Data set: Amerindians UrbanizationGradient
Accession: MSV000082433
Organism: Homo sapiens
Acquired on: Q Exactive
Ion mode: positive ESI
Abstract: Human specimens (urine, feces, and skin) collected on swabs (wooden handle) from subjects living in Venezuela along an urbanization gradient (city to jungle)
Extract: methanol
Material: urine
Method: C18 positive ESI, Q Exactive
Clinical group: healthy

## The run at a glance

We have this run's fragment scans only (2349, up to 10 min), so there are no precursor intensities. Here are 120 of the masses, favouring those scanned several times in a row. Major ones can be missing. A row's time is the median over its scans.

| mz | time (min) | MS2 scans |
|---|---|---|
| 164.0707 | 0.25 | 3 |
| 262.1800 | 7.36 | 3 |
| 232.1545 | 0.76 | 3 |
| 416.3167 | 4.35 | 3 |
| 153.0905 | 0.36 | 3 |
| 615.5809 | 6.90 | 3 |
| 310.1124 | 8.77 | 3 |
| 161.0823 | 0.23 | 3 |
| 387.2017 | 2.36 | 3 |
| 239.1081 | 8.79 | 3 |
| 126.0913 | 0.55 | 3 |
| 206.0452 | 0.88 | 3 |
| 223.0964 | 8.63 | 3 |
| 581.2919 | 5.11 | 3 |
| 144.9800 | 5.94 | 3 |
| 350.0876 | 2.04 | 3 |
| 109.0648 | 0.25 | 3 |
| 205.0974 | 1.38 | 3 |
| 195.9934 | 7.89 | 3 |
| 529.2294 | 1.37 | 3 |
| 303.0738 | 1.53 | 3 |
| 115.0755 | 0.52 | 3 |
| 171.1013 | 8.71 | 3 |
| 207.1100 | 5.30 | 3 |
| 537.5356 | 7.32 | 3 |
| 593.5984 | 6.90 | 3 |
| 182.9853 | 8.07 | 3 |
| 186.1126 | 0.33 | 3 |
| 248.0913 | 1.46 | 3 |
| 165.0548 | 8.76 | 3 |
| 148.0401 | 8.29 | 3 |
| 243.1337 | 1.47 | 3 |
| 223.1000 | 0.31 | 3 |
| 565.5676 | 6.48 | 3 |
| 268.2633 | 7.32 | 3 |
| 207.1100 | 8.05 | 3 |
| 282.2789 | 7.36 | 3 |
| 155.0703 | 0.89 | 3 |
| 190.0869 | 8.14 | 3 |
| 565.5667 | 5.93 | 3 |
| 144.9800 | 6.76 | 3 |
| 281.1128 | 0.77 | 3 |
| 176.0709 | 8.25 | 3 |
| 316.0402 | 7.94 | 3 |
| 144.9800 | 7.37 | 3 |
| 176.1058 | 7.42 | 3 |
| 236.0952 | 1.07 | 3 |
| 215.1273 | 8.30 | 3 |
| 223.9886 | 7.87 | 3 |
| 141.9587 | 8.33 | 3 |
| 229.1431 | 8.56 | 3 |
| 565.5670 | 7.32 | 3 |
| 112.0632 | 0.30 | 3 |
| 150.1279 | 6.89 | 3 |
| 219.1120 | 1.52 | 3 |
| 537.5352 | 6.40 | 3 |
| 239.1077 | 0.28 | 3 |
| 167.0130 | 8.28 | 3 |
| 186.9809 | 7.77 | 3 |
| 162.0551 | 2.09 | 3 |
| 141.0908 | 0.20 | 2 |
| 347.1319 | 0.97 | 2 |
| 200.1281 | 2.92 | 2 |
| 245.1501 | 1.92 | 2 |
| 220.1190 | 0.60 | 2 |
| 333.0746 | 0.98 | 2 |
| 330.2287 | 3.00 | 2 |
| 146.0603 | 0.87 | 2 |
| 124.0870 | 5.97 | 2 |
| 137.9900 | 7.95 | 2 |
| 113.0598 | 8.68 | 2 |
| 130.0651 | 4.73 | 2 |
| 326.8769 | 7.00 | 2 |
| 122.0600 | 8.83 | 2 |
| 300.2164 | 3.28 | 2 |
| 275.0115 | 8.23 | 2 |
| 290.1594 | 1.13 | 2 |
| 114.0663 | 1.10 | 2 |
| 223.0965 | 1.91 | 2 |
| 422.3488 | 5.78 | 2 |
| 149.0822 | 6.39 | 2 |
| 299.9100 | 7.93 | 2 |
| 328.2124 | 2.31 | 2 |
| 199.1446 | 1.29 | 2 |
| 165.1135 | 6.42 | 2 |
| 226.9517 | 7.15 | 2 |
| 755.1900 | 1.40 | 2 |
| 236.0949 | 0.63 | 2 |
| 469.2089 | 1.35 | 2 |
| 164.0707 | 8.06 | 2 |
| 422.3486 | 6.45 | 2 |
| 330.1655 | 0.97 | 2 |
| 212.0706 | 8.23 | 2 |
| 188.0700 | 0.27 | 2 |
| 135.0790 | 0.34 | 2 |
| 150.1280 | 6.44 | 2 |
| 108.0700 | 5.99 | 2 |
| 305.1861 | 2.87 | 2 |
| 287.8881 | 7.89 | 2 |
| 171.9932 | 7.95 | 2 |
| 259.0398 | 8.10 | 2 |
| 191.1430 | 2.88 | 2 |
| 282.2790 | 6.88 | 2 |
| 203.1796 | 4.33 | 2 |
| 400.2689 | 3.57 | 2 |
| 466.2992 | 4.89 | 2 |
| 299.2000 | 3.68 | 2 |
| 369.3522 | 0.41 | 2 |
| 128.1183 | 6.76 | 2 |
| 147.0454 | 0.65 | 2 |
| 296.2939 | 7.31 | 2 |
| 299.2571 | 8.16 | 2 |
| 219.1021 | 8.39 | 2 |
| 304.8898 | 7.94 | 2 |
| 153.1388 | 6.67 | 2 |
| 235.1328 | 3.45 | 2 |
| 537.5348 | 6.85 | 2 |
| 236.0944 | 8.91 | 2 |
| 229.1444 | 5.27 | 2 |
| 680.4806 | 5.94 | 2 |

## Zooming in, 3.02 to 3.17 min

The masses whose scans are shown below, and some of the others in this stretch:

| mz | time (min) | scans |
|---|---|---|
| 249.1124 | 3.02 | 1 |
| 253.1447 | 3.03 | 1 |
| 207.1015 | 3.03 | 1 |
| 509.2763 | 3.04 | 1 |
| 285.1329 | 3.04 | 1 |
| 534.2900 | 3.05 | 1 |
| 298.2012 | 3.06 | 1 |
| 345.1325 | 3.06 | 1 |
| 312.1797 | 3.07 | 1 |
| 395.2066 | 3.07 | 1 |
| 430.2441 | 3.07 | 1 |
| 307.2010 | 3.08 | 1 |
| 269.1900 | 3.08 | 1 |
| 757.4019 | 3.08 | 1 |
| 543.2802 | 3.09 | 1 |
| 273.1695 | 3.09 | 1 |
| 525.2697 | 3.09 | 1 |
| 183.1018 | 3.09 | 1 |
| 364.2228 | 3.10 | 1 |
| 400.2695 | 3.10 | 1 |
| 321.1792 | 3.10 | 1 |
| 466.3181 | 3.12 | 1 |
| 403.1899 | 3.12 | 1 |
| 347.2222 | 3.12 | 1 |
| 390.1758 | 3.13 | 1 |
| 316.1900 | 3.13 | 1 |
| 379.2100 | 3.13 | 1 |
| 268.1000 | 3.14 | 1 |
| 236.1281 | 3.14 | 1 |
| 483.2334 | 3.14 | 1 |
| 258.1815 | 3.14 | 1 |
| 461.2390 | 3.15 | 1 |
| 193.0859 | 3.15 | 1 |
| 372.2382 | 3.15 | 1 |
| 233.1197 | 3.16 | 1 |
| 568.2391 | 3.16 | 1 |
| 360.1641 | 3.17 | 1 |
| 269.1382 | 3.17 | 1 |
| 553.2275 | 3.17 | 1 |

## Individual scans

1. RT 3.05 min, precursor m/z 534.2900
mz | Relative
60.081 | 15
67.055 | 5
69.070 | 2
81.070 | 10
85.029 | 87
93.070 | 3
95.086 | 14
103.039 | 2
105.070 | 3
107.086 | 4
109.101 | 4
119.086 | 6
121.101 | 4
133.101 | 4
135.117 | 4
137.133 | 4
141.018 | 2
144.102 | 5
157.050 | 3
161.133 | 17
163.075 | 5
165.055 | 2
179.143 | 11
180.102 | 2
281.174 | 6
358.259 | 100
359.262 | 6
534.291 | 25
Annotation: Likely formula C25H43NO11 ([M+H]+, ion C25H44NO11+). Class: Fatty Acyls.
Assigned peaks:
60.081 C3H10N+
67.055 C5H7+
81.070 C6H9+
85.029 C4H5O2+
95.086 C7H11+
119.086 C9H11+
133.101 C10H13+
135.117 C10H15+
144.102 C7H14NO2+
161.133 C12H17+
163.075 C10H11O2+
179.143 C12H19O+
281.174 C16H25O4+
358.259 C19H36NO5+
534.291 precursor

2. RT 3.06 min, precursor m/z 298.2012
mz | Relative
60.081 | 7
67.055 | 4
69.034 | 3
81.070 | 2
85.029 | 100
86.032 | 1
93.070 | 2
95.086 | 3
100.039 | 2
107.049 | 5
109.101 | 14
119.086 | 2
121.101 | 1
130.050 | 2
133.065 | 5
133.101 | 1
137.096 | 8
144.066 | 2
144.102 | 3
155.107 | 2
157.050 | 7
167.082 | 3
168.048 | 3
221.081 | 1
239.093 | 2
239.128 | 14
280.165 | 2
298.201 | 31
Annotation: acylcarnitine; CAR 9:2; C16H27NO4; [M+H]+. Double-bond position and branching are not determined.
Assigned peaks:
60.081 C3H10N+
85.029 C4H5O2+
107.049 C7H7O+
109.101 C8H13+
133.065 C9H9O+
137.096 C9H13O+
157.050 C7H9O4+
239.128 C13H19O4+
298.201 precursor

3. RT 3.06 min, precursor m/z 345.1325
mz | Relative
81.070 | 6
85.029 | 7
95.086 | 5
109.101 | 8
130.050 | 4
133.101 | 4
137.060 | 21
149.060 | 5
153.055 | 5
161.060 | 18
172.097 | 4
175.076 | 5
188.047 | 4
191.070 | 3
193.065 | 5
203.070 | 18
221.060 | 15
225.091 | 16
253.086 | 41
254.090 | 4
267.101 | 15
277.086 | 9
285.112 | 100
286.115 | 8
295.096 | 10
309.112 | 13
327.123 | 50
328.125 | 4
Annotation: Composition C19H21O6+; not identified further.
Assigned peaks:
81.070 C6H9+
85.029 C4H5O2+
95.086 C7H11+
109.101 C8H13+
137.060 C8H9O2+
149.060 C9H9O2+
153.055 C8H9O3+
161.060 C10H9O2+
175.076 C11H11O2+
193.065 C14H9O+
203.070 C12H11O3+
225.091 C15H13O2+
253.086 C16H13O3+
267.101 C17H15O3+
277.086 C18H13O3+
285.112 C17H17O4+
295.096 C18H15O4+
309.112 C19H17O4+
327.123 C19H19O5+

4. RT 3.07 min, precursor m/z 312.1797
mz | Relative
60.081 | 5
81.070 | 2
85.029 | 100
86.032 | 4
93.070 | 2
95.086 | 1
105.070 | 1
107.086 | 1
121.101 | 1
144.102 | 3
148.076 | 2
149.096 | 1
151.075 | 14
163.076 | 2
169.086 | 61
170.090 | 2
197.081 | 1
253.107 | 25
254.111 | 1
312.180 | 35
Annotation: Best ion formula, uncertain: C16H26NO5+.
Assigned peaks:
60.081 C3H10N+
85.029 C4H5O2+
151.075 C9H11O2+
169.086 C9H13O3+
253.107 C13H17O5+
312.180 precursor

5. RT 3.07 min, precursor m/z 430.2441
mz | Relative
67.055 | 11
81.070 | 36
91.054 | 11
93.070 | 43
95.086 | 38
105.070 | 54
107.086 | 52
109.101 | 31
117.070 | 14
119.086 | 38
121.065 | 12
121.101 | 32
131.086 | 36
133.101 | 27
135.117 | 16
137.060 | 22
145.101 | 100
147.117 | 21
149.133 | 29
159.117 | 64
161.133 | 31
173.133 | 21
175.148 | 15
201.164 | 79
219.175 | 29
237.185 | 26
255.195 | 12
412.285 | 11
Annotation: Likely formula C21H32O8 ([M+NH4]+, ion C21H36NO8+).
Assigned peaks:
67.055 C5H7+
81.070 C6H9+
91.054 C7H7+
93.070 C7H9+
95.086 C7H11+
105.070 C8H9+
107.086 C8H11+
109.101 C8H13+
117.070 C9H9+
119.086 C9H11+
121.065 C8H9O+
121.101 C9H13+
131.086 C10H11+
133.101 C10H13+
135.117 C10H15+
137.060 C8H9O2+
145.101 C11H13+
147.117 C11H15+
149.133 C11H17+
159.117 C12H15+
161.133 C12H17+
173.133 C13H17+
175.148 C13H19+
201.164 C15H21+
219.175 C15H23O+
237.185 C15H25O2+
255.195 C15H27O3+

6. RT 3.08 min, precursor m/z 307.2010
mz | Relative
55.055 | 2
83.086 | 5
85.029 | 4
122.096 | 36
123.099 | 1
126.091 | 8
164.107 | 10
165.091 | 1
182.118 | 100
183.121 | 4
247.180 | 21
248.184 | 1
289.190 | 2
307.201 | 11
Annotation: Best ion formula, uncertain: C17H27N2O3+.
Assigned peaks:
83.086 C6H11+
85.029 C4H5O2+
122.096 C8H12N+
126.091 C7H12NO+
164.107 C10H14NO+
182.118 C10H16NO2+
247.180 C15H23N2O+
307.201 precursor

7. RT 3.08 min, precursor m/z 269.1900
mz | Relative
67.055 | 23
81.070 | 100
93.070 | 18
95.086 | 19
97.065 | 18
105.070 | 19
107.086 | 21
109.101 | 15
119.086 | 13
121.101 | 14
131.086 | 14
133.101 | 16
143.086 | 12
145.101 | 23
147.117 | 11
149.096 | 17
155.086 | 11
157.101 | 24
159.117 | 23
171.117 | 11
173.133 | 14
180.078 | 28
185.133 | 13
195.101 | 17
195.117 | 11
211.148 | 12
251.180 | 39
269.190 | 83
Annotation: Losses from the precursor: H2O to 251.180. Fragments with one fitting formula: 173.133 C13H17+, 171.117 C13H15+, 159.117 C12H15+, 157.101 C12H13+, 155.086 C12H11+, 149.096 C10H13O+, 147.117 C11H15+, 145.101 C11H13+, 143.086 C11H11+, 133.101 C10H13+, 131.086 C10H11+, 121.101 C9H13+, 119.086 C9H11+, 109.101 C8H13+, 107.086 C8H11+, 105.070 C8H9+, 97.065 C6H9O+, 95.086 C7H11+, 93.070 C7H9+, 81.070 C6H9+, 67.055 C5H7+.

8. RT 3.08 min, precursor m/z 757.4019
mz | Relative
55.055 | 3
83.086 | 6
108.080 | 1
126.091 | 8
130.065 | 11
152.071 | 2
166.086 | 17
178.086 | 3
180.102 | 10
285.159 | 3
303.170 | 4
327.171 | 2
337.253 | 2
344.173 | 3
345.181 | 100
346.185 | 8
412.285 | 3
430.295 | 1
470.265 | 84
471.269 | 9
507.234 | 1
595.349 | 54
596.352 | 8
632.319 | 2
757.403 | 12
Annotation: Best ion formula, uncertain: C39H57N4O11+.
Assigned peaks:
83.086 C6H11+
126.091 C7H12NO+
130.065 C9H8N+
166.086 C9H12NO2+
180.102 C10H14NO2+
345.181 C19H25N2O4+
470.265 C26H36N3O5+
595.349 C33H47N4O6+
757.403 precursor

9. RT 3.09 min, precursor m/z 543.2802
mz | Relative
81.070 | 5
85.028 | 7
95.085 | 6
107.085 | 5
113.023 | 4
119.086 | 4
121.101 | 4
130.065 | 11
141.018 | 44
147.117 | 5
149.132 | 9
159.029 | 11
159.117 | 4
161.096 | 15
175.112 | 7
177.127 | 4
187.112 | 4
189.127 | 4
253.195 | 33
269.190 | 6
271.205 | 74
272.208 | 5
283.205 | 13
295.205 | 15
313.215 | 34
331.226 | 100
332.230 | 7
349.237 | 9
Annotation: Likely formula C27H42O11 ([M+H]+, ion C27H43O11+). Class: Steroids and steroid derivatives.
Assigned peaks:
81.070 C6H9+
85.028 C4H5O2+
95.085 C7H11+
107.085 C8H11+
113.023 C5H5O3+
119.086 C9H11+
121.101 C9H13+
141.018 C6H5O4+
147.117 C11H15+
149.132 C11H17+
159.029 C6H7O5+
159.117 C12H15+
161.096 C11H13O+
175.112 C12H15O+
177.127 C12H17O+
187.112 C13H15O+
189.127 C13H17O+
253.195 C19H25+
269.190 C19H25O+
271.205 C19H27O+
283.205 C20H27O+
295.205 C21H27O+
313.215 C21H29O2+
331.226 C21H31O3+
349.237 C21H33O4+
Possible structures for C27H42O11 [M+H]+ (probability):
CC12CCC(OC3OC(C(=O)O)C(O)C(O)C3O)CC1CCC1C2C(=O)CC2(C)C1CCC2(O)C(O)CO (23%)
Cortolone-3-glucuronide, CC12CC(OC3OC(C(=O)O)C(O)C(O)C3O)CCC1CCC1C2C(=O)CC2(C)C1CCC2(O)C(O)CO (13%)
CC12CCC(O)CC1CCC1C2C(O)CC2(C)C1CCC2(O)C(=O)COC1OC(C(=O)O)C(O)C(O)C1O (5%)
other (59%)

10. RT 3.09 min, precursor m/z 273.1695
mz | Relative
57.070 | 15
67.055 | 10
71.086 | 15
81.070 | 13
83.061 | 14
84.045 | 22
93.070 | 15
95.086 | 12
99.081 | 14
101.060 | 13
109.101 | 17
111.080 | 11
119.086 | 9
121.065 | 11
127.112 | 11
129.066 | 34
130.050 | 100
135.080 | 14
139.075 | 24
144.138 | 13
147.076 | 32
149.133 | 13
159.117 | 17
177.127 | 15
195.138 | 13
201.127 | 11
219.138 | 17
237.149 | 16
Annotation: Likely formula C14H24O5 ([M+H]+, ion C14H25O5+). This scan alone may not settle the call.
Assigned peaks:
57.070 C4H9+
67.055 C5H7+
71.086 C5H11+
81.070 C6H9+
93.070 C7H9+
95.086 C7H11+
99.081 C6H11O+
101.060 C5H9O2+
109.101 C8H13+
111.080 C7H11O+
119.086 C9H11+
121.065 C8H9O+
127.112 C8H15O+
135.080 C9H11O+
139.075 C8H11O2+
149.133 C11H17+
159.117 C12H15+
177.127 C12H17O+
195.138 C12H19O2+
201.127 C14H17O+
219.138 C14H19O2+
237.149 C14H21O3+
Possible structures for C14H24O5 [M+H]+ (probability):
8-[5-(carboxymethyl)oxolan-2-yl]octanoic acid, O=C(O)CCCCCCCC1CCC(CC(=O)O)O1 (31%)
other (69%)

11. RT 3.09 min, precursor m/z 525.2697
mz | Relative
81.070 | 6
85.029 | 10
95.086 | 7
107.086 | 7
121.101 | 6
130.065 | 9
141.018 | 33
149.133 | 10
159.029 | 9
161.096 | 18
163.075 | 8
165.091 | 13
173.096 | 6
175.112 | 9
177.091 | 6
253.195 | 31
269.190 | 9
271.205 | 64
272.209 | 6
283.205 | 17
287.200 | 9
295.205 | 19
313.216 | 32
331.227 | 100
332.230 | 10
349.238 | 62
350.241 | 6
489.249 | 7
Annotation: Appears at about the same time as scan 9, and the two masses fit one molecule, C27H42O11, as [M+H]+ there and [M+H-H2O]+ here. The ion is then C27H41O10+.
Assigned peaks:
81.070 C6H9+
85.029 C4H5O2+
95.086 C7H11+
107.086 C8H11+
121.101 C9H13+
141.018 C6H5O4+
149.133 C11H17+
159.029 C6H7O5+
161.096 C11H13O+
163.075 C10H11O2+
165.091 C10H13O2+
173.096 C12H13O+
175.112 C12H15O+
177.091 C11H13O2+
253.195 C19H25+
269.190 C19H25O+
271.205 C19H27O+
283.205 C20H27O+
287.200 C19H27O2+
295.205 C21H27O+
313.216 C21H29O2+
331.227 C21H31O3+
349.238 C21H33O4+
489.249 C27H37O8+

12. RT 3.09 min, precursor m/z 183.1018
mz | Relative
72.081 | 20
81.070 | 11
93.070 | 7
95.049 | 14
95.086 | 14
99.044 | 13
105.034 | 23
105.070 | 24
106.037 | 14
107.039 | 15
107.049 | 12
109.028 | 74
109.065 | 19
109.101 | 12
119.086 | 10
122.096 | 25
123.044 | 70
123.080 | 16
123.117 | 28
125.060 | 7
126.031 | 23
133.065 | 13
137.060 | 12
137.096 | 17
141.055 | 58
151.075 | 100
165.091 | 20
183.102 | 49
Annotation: Composition C10H15O3+; not identified further.
Assigned peaks:
81.070 C6H9+
93.070 C7H9+
95.049 C6H7O+
95.086 C7H11+
99.044 C5H7O2+
105.034 C7H5O+
105.070 C8H9+
107.049 C7H7O+
109.028 C6H5O2+
109.065 C7H9O+
109.101 C8H13+
119.086 C9H11+
123.044 C7H7O2+
123.080 C8H11O+
125.060 C7H9O2+
126.031 C6H6O3+•
133.065 C9H9O+
137.060 C8H9O2+
137.096 C9H13O+
141.055 C7H9O3+
151.075 C9H11O2+
165.091 C10H13O2+
183.102 precursor

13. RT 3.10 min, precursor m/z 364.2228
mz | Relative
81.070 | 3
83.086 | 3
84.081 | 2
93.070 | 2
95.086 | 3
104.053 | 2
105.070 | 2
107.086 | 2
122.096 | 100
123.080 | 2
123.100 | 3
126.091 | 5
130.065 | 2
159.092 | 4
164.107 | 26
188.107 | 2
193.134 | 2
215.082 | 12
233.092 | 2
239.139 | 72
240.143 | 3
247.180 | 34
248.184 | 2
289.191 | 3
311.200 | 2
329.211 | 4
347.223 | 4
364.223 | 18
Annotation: Best ion formula, uncertain: C19H30N3O4+.
Assigned peaks:
122.096 C8H12N+
126.091 C7H12NO+
164.107 C10H14NO+
239.139 C12H19N2O3+
247.180 C15H23N2O+
364.223 precursor

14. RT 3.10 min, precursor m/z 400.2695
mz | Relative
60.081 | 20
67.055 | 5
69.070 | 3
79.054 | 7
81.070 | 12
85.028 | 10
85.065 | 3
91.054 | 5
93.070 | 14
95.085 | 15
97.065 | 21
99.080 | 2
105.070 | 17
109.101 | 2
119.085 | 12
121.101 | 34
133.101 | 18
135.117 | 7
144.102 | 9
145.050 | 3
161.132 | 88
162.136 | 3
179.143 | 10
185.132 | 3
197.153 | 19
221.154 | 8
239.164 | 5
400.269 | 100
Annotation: A weak lead: CAR 14:2;O2, C21H37NO6, [M+H]+.
Assigned peaks:
60.081 C3H10N+
67.055 C5H7+
79.054 C6H7+
81.070 C6H9+
85.028 C4H5O2+
91.054 C7H7+
93.070 C7H9+
95.085 C7H11+
97.065 C6H9O+
105.070 C8H9+
119.085 C9H11+
121.101 C9H13+
133.101 C10H13+
135.117 C10H15+
144.102 C7H14NO2+
161.132 C12H17+
179.143 C12H19O+
197.153 C12H21O2+
221.154 C14H21O2+
239.164 C14H23O3+
400.269 precursor

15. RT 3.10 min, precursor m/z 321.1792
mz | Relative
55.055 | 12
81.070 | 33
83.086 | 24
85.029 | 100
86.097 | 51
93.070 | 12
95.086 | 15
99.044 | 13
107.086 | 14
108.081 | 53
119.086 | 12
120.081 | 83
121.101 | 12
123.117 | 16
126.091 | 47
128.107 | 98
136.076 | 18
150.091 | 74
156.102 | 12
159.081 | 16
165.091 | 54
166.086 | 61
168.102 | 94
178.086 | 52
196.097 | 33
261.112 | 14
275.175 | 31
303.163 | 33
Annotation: Best ion formula, uncertain: C17H25N2O4+. This scan alone may not settle the call.
Assigned peaks:
55.055 C4H7+
81.070 C6H9+
83.086 C6H11+
85.029 C4H5O2+
86.097 C5H12N+
93.070 C7H9+
95.086 C7H11+
99.044 C5H7O2+
107.086 C8H11+
108.081 C7H10N+
119.086 C9H11+
120.081 C8H10N+
121.101 C9H13+
123.117 C9H15+
126.091 C7H12NO+
128.107 C7H14NO+
136.076 C8H10NO+
150.091 C9H12NO+
156.102 C8H14NO2+
159.081 C11H11O+
165.091 C10H13O2+
166.086 C9H12NO2+
168.102 C9H14NO2+
178.086 C10H12NO2+
196.097 C10H14NO3+
261.112 C15H17O4+
275.175 C16H23N2O2+

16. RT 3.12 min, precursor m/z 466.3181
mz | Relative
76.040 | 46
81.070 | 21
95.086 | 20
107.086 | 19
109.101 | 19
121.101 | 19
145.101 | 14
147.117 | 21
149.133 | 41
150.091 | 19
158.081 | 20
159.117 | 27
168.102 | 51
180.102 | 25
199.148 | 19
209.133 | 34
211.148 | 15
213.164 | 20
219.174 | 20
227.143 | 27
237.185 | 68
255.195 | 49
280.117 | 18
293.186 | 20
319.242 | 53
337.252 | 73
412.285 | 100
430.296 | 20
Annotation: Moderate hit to glycocholic acid, CC(CCC(=O)NCC(=O)O)C1CCC2C3C(O)CC4CC(O)CCC4(C)C3CC(O)C12C; C26H43NO6 as [M+H]+. The formula is firmer than the structure.
Assigned peaks:
76.040 C2H6NO2+
81.070 C6H9+
95.086 C7H11+
107.086 C8H11+
109.101 C8H13+
121.101 C9H13+
145.101 C11H13+
147.117 C11H15+
158.081 C7H12NO3+
159.117 C12H15+
199.148 C15H19+
209.133 C16H17+
211.148 C16H19+
213.164 C16H21+
227.143 C16H19O+
319.242 C24H31+
337.252 C24H33O+
412.285 C26H38NO3+
430.296 C26H40NO4+

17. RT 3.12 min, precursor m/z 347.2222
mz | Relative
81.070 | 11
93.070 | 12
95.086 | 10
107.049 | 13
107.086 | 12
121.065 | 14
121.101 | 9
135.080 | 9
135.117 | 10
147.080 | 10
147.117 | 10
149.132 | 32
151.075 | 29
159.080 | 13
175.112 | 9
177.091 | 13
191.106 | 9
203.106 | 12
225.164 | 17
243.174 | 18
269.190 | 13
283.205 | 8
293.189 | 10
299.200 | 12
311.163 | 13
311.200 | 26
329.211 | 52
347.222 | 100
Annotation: Likely formula C21H30O4 ([M+H]+, ion C21H31O4+). Class: Steroids and steroid derivatives.
Assigned peaks:
81.070 C6H9+
93.070 C7H9+
95.086 C7H11+
107.049 C7H7O+
107.086 C8H11+
121.065 C8H9O+
121.101 C9H13+
135.080 C9H11O+
135.117 C10H15+
147.080 C10H11O+
147.117 C11H15+
149.132 C11H17+
151.075 C9H11O2+
159.080 C11H11O+
175.112 C12H15O+
177.091 C11H13O2+
191.106 C12H15O2+
203.106 C13H15O2+
225.164 C17H21+
243.174 C17H23O+
269.190 C19H25O+
283.205 C20H27O+
293.189 C21H25O+
299.200 C20H27O2+
311.200 C21H27O2+
329.211 C21H29O3+
347.222 precursor
Possible structures (probability):
Tetrahydrocortisone, CC12CCC(O)CC1CCC1C2C(=O)CC2(C)C1CCC2(O)C(=O)CO as [M+H-H2O]+ (19%)
CC12CCCC=C1CCC1C2C(=O)CC2(C)C1CCC2(O)C(=O)CO as [M+H]+ (9%)
21-hydroxy-5beta-pregnane-3,11,20-trione, CC12CC(=O)C3C(CCC4CC(=O)CCC43C)C1CCC2C(=O)CO as [M+H]+ (6%)
other (66%)

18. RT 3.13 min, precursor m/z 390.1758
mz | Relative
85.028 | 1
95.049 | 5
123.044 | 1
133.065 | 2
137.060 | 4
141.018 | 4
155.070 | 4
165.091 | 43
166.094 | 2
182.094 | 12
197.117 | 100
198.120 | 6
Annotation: Likely formula C17H24O9 ([M+NH4]+, ion C17H28NO9+).
Assigned peaks:
95.049 C6H7O+
141.018 C6H5O4+
165.091 C10H13O2+
182.094 C10H14O3+•
197.117 C11H17O3+

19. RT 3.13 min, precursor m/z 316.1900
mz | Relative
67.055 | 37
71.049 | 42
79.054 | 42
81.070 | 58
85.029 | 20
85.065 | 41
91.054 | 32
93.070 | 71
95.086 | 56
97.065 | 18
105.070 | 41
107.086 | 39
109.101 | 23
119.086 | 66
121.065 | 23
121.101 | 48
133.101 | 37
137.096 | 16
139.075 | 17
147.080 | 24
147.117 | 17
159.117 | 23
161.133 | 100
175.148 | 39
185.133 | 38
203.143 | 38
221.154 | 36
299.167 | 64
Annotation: Best ion formula, uncertain: C19H26NO3+.
Assigned peaks:
67.055 C5H7+
71.049 C4H7O+
79.054 C6H7+
81.070 C6H9+
85.029 C4H5O2+
85.065 C5H9O+
91.054 C7H7+
93.070 C7H9+
95.086 C7H11+
97.065 C6H9O+
105.070 C8H9+
107.086 C8H11+
109.101 C8H13+
119.086 C9H11+
121.065 C8H9O+
121.101 C9H13+
133.101 C10H13+
137.096 C9H13O+
139.075 C8H11O2+
147.080 C10H11O+
147.117 C11H15+
159.117 C12H15+
161.133 C12H17+
175.148 C13H19+
185.133 C14H17+
203.143 C14H19O+
221.154 C14H21O2+

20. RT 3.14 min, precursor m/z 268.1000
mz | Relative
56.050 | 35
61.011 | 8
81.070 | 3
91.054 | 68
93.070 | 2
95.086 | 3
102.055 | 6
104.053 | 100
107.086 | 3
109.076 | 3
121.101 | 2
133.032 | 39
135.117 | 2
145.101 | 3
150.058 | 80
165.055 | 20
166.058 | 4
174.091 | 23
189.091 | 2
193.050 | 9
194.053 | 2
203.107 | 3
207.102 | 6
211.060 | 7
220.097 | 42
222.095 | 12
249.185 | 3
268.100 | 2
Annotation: Level 2: C13H17NO3S | [M+H]+ | CSCCC(NC(=O)Cc1ccccc1)C(=O)O.
Assigned peaks:
56.050 C3H6N+
61.011 C2H5S+
91.054 C7H7+ benzyl/tropylium
102.055 C4H8NO2+
104.053 C4H10NS+
133.032 C5H9O2S+ (piece *C(CCSC)C(=O)O)
150.058 C5H12NO2S+ (piece *NC(CCSC)C(=O)O)
174.091 C11H12NO+
220.097 C12H14NO3+
222.095 C12H16NOS+
268.100 precursor

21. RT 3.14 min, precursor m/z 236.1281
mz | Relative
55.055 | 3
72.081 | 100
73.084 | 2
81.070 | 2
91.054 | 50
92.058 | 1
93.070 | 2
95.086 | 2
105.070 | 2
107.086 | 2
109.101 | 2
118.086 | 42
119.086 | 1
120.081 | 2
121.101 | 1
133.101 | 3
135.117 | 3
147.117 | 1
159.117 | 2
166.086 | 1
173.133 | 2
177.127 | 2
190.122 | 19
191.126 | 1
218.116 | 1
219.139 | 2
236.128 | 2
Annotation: C13H17NO3, [M+H]+, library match (level 2). SMILES CC(C)C(NC(=O)Cc1ccccc1)C(=O)O.
Assigned peaks:
55.055 C4H7+
72.081 C4H10N+ valine immonium
91.054 C7H7+ benzyl/tropylium
118.086 C5H12NO2+ (piece *NC(C(=O)O)C(C)C)
190.122 C12H16NO+
236.128 precursor

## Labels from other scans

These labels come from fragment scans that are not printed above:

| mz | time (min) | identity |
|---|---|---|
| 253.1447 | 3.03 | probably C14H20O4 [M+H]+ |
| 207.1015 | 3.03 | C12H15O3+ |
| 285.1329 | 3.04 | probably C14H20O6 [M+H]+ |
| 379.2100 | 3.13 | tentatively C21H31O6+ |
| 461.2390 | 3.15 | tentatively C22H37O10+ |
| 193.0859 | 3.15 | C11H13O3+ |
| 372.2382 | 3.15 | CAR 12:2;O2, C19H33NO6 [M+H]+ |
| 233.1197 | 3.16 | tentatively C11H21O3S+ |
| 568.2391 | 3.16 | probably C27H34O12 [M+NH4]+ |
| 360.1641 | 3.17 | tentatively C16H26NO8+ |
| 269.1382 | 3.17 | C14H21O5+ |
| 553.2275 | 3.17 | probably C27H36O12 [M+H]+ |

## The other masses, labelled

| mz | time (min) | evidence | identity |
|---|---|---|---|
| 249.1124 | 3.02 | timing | probably [M+H-2H2O]+ of the molecule that gives 285.1329 (C14H20O6) |
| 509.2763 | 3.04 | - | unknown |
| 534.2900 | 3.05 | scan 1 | probably C25H43NO11 [M+H]+ |
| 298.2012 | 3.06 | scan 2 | CAR 9:2, C16H27NO4 [M+H]+ |
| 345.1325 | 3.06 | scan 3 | C19H21O6+ |
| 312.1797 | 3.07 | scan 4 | tentatively C16H26NO5+ |
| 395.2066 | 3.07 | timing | probably [M+H-H2O]+ of the molecule that gives 430.2441 (C21H32O8) |
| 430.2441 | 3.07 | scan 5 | probably C21H32O8 [M+NH4]+ |
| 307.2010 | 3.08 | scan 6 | tentatively C17H27N2O3+ |
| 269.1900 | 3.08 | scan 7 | unknown |
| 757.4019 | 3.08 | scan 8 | tentatively C39H57N4O11+ |
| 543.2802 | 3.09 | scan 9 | probably C27H42O11 [M+H]+ |
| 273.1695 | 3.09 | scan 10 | probably C14H24O5 [M+H]+ |
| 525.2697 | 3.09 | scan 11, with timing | probably [M+H-H2O]+ of the molecule that gives 543.2802 (C27H42O11) |
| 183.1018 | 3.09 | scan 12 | C10H15O3+ |
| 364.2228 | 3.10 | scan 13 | tentatively C19H30N3O4+ |
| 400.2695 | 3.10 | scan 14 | tentatively CAR 14:2;O2, C21H37NO6 [M+H]+ |
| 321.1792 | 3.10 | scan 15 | tentatively C17H25N2O4+ |
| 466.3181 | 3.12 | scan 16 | tentatively glycocholic acid or an isomer, C26H43NO6 [M+H]+ |
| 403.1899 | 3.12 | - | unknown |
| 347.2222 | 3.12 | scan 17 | probably C21H30O4 [M+H]+ |
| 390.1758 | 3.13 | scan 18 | probably C17H24O9 [M+NH4]+ |
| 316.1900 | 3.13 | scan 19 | tentatively C19H26NO3+ |
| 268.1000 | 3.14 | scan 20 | putatively CSCCC(NC(=O)Cc1ccccc1)C(=O)O, C13H17NO3S [M+H]+ |
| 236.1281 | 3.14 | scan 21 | putatively CC(C)C(NC(=O)Cc1ccccc1)C(=O)O, C13H17NO3 [M+H]+ |
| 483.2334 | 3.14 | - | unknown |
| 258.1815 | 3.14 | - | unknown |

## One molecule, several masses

- At 3.04 min, 2 masses probably come from one molecule, C14H20O6: 285.1329 [M+H]+ and 249.1124 [M+H-2H2O]+.
- At 3.07 min, 2 masses probably come from one molecule, C21H32O8: 430.2441 [M+NH4]+ and 395.2066 [M+H-H2O]+.
- At 3.09 min, 2 masses probably come from one molecule, C27H42O11: 543.2802 [M+H]+ and 525.2697 [M+H-H2O]+.